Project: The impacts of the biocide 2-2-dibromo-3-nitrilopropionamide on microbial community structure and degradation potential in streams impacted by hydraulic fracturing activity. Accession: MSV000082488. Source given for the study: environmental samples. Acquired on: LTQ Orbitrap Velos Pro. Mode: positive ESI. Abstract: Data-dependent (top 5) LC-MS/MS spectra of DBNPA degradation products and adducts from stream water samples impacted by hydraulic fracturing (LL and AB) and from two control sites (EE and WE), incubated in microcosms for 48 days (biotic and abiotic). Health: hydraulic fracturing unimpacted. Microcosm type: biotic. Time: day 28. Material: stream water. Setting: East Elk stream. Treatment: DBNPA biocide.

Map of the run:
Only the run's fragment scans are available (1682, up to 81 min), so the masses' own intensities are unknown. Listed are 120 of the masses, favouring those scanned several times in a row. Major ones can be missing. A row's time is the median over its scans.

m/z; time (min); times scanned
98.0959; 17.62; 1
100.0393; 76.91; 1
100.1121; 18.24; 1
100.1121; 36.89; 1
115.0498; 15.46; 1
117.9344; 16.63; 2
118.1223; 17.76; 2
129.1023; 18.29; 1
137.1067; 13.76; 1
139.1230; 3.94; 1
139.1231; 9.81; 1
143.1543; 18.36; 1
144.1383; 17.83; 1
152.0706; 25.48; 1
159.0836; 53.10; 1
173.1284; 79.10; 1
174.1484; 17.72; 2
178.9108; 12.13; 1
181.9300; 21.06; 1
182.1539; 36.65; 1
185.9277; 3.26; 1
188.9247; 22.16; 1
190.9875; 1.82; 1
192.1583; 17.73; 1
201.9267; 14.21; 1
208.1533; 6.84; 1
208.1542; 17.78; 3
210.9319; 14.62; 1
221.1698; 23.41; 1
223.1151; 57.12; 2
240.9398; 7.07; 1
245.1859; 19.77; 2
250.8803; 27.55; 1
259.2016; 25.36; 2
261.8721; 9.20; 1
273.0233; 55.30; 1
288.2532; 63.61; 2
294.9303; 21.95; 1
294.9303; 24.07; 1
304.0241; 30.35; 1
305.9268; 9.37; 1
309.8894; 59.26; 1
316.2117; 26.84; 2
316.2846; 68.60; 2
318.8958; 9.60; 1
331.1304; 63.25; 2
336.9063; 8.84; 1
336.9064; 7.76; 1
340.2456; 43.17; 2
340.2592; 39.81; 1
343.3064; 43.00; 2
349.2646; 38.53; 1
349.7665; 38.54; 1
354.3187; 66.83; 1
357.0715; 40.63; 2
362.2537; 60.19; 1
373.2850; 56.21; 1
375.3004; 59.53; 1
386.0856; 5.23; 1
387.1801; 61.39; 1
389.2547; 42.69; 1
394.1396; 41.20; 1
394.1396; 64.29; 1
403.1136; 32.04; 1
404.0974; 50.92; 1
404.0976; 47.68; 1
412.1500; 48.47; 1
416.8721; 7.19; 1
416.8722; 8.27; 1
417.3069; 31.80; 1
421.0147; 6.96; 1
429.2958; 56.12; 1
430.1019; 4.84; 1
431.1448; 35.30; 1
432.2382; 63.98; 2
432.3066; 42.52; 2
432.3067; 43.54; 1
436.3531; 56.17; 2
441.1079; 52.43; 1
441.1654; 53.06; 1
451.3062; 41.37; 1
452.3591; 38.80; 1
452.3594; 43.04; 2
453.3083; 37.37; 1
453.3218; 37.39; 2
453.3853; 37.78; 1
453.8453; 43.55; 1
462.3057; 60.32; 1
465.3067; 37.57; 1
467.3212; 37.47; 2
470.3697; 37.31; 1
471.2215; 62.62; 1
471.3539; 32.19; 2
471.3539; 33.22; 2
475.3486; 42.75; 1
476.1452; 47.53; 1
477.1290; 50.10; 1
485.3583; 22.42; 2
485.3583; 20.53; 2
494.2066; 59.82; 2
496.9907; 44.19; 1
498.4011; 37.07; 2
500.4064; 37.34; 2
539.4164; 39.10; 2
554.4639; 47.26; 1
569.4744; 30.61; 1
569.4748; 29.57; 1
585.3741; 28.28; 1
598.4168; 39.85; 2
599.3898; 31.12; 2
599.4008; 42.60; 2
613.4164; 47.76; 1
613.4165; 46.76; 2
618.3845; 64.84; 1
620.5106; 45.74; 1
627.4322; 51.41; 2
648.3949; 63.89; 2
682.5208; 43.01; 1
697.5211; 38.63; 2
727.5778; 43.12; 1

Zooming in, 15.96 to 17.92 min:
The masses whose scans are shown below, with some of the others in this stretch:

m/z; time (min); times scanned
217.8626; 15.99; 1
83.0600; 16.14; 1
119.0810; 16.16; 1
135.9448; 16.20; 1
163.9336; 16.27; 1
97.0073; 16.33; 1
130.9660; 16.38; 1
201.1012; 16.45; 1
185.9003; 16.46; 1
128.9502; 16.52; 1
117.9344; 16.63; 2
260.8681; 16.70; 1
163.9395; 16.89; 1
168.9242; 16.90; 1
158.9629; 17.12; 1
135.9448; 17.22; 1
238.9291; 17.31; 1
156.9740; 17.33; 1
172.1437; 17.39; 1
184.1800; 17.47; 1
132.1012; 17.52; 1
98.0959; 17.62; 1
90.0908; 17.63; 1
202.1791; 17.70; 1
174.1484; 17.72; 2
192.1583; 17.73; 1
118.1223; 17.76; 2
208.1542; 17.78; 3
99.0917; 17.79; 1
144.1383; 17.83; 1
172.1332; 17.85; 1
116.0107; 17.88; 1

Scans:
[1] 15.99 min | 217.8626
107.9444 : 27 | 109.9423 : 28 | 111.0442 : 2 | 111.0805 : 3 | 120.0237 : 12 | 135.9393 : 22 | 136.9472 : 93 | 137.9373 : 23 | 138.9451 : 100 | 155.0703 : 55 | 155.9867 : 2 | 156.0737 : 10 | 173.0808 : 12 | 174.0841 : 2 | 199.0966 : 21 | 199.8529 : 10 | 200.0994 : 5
Likely inorganic or metal-containing ion.

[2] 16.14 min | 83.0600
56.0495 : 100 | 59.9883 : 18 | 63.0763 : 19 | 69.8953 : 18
C4H7N2+; most likely C4H6N2 as [M+H]+. No structure assigned.
Chance of each structure for C4H6N2 [M+H]+: Fomepizole, Cc1cn[nH]c1: 0.30; 1-Methylimidazole, Cn1ccnc1: 0.06; 4-methylimidazole, Cc1cnc[nH]1: 0.03; not listed: 0.61
Annotated peaks: 56.0495 C3H6N+ loss of HCN

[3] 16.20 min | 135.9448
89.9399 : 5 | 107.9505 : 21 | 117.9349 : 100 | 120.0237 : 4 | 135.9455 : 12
Likely inorganic or metal-containing ion.

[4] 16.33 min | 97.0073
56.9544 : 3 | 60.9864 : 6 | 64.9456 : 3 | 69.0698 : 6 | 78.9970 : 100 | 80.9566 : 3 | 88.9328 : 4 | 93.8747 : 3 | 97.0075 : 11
Losses from the precursor: H2O to 78.9970.

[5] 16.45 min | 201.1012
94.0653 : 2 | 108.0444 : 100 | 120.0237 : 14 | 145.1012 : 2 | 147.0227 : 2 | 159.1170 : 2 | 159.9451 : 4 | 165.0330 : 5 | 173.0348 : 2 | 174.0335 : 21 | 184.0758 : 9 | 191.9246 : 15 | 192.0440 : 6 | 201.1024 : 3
C12H13N2O+; most likely C12H12N2O as [M+H]+. No structure assigned. Class: Benzene and substituted derivatives.
Chance of each structure for C12H12N2O [M+H]+: 4,4`-Oxydianiline, Nc1ccc(Oc2ccc(N)cc2)cc1: 0.21; 2-(2-aminophenoxy)aniline, Nc1ccccc1Oc1ccccc1N: 0.13; not listed: 0.66
Annotated peaks: 108.0444 C6H6NO+ loss of C6H7N; 184.0758 C12H10NO+ loss of NH3; 201.1024 C12H13N2O+ precursor

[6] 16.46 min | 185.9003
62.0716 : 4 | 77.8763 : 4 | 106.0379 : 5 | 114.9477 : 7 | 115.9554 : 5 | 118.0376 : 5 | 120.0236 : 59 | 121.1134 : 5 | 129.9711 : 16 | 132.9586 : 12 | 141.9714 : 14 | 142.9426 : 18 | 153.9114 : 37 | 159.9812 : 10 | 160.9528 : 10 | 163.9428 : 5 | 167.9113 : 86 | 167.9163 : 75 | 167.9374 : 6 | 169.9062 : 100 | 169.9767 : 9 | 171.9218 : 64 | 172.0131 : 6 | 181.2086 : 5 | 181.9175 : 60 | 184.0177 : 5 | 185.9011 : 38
Likely inorganic or metal-containing ion.

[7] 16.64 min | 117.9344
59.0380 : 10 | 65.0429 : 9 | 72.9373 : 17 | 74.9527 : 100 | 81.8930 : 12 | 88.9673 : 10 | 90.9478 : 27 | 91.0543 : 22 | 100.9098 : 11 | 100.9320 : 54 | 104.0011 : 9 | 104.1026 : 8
Likely inorganic or metal-containing ion.

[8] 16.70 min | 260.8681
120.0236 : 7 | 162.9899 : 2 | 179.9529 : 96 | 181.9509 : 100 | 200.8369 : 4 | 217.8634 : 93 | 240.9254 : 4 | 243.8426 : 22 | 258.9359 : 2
Likely inorganic or metal-containing ion.

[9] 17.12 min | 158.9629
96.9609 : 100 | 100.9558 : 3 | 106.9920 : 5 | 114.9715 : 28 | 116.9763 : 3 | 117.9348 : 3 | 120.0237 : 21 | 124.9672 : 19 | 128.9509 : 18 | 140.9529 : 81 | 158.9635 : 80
Likely salt cluster ion.

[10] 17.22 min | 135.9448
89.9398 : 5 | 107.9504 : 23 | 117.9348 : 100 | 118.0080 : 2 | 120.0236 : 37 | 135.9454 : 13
Likely inorganic or metal-containing ion.

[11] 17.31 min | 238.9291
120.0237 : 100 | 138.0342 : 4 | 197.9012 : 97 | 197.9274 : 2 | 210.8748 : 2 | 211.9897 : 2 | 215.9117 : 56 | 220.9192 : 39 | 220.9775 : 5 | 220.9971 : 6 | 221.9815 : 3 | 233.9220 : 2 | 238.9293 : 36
Likely inorganic or metal-containing ion.

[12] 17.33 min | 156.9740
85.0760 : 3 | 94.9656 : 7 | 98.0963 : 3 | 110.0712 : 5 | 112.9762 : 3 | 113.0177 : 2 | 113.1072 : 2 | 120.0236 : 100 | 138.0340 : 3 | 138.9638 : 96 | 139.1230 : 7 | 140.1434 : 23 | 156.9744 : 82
Losses from the precursor: H2O to 138.9638.

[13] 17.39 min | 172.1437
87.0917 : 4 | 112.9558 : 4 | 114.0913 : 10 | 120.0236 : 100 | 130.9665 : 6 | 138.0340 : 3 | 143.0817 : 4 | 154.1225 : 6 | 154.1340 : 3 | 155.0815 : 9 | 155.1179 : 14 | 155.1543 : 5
Composition C8H18N3O+; not identified further. Much of the strong signal is not assigned to this ion.

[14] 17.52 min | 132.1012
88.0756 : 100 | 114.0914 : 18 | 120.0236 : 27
C6H14NO2+; most likely C6H13NO2 as [M+H]+. No structure assigned.
Chance of each structure for C6H13NO2 [M+H]+: 4-(2-Hydroxyethyl)morpholine, OCCN1CCOCC1: 0.21; not listed: 0.79
Annotated peaks: 88.0756 C4H10NO+ loss of C2H4O; 114.0914 C6H12NO+ loss of H2O

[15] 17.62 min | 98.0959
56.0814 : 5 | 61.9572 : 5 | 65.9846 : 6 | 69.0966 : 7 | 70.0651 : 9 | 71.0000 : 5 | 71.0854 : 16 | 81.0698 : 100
Composition C6H12N+; not identified further.
Annotated peaks: 70.0651 C4H8N+ loss of C2H4; 71.0854 C5H11+ loss of HCN; 81.0698 C6H9+ loss of NH3

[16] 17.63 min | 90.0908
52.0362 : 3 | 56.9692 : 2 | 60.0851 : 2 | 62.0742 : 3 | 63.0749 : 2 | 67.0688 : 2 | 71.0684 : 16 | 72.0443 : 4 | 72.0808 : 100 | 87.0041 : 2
Losses from the precursor: H2O to 72.0808. Tentative formulas, best first: C4H12NO+, score 0.60. Top candidate: [M+H]+ of C4H11NO.

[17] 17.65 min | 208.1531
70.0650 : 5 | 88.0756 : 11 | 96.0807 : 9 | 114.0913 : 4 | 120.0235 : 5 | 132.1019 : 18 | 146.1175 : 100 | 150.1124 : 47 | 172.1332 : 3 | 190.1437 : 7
C9H22NO4+; most likely C9H21NO4 as [M+H]+. No structure assigned.
Annotated peaks: 70.0650 C4H8N+; 88.0756 C4H10NO+; 96.0807 C6H10N+; 114.0913 C6H12NO+; 132.1019 C6H14NO2+ loss of C3H8O2; 146.1175 C7H16NO2+ loss of C2H6O2; 150.1124 C6H16NO3+ loss of C3H6O; 190.1437 C9H20NO3+ loss of H2O

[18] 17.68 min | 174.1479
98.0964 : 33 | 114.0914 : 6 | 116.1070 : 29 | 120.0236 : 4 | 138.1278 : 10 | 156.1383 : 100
Composition C9H20NO2+; not identified further.
Annotated peaks: 98.0964 C6H12N+ loss of C3H8O2; 114.0914 C6H12NO+ loss of C3H8O; 116.1070 C6H14NO+ loss of C3H6O; 138.1278 C9H16N+ loss of 2 H2O; 156.1383 C9H18NO+ loss of H2O

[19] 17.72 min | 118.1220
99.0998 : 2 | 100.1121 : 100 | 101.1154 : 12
[M+H]+ of C6H15NO; a weak lead is N,N-Diethylethanolamine, CCN(CC)CCO or something close to it.
Chance of each structure for C6H15NO [M+H]+: N,N-Diethylethanolamine, CCN(CC)CCO: 0.30; not listed: 0.70
Annotated peaks: 100.1121 C6H14N+ loss of H2O

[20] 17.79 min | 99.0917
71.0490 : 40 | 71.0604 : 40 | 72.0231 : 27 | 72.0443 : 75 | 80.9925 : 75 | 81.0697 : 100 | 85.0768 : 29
Tentative composition C5H11N2+. Much of the strong signal is not assigned to this ion.

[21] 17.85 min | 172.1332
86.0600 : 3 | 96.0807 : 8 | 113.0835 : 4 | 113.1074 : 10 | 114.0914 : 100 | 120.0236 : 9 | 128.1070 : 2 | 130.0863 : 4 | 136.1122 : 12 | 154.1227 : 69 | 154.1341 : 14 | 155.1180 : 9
This mass peaks at the same time as that of scan 17, and the two masses fit one molecule, C9H21NO4, as [M+H]+ there and [M+H-2H2O]+ here. That would make the ion C9H18NO2+.
Annotated peaks: 96.0807 C6H10N+ loss of C3H8O2; 114.0914 C6H12NO+ loss of C3H6O; 130.0863 C6H12NO2+ loss of C3H6; 136.1122 C9H14N+ loss of 2 H2O; 154.1227 C9H16NO+ loss of H2O

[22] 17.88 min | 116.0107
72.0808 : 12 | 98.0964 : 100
Unknown.

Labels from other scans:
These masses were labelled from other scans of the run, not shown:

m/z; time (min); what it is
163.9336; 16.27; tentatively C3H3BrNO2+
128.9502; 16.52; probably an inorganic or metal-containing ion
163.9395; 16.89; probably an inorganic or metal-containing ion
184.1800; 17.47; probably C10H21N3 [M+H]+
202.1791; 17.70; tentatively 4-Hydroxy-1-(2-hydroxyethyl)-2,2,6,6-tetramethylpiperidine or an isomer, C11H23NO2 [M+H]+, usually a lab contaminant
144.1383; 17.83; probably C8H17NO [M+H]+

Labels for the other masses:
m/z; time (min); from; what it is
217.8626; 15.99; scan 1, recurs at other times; probably an inorganic or metal-containing ion (perhaps background, or a peak's tail)
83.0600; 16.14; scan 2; probably C4H6N2 [M+H]+
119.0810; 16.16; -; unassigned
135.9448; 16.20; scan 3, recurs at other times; probably an inorganic or metal-containing ion (perhaps background, or a peak's tail)
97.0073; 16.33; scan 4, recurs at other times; unassigned (perhaps background, or a peak's tail)
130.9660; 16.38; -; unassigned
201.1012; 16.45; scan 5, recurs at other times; probably C12H12N2O [M+H]+ (perhaps background, or a peak's tail)
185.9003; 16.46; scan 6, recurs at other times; probably an inorganic or metal-containing ion (perhaps background, or a peak's tail)
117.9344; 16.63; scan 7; probably an inorganic or metal-containing ion
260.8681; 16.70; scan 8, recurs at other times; probably an inorganic or metal-containing ion (perhaps background, or a peak's tail)
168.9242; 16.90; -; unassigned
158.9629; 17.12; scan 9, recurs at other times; probably a salt cluster ion (perhaps background, or a peak's tail)
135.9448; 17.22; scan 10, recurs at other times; probably an inorganic or metal-containing ion (perhaps background, or a peak's tail)
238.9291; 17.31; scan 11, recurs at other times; probably an inorganic or metal-containing ion (perhaps background, or a peak's tail)
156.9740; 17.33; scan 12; unassigned
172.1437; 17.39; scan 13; probably C8H18N3O+ (the spectrum may be mixed)
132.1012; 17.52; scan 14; probably C6H13NO2 [M+H]+
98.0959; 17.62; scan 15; C6H12N+
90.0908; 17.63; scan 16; unassigned
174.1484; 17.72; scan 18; C9H20NO2+
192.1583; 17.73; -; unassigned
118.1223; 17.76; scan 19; tentatively N,N-Diethylethanolamine or an isomer, C6H15NO [M+H]+, usually a lab contaminant
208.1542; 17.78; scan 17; probably C9H21NO4 [M+H]+
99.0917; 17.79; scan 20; tentatively C5H11N2+ (the spectrum may be mixed)
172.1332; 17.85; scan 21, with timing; probably [M+H-2H2O]+ of the molecule that gives 208.1542 (C9H21NO4)
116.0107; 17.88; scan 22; unassigned

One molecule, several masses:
- At 17.78 min, 2 masses probably come from one molecule, C9H21NO4: 208.1542 [M+H]+ and 172.1332 [M+H-2H2O]+.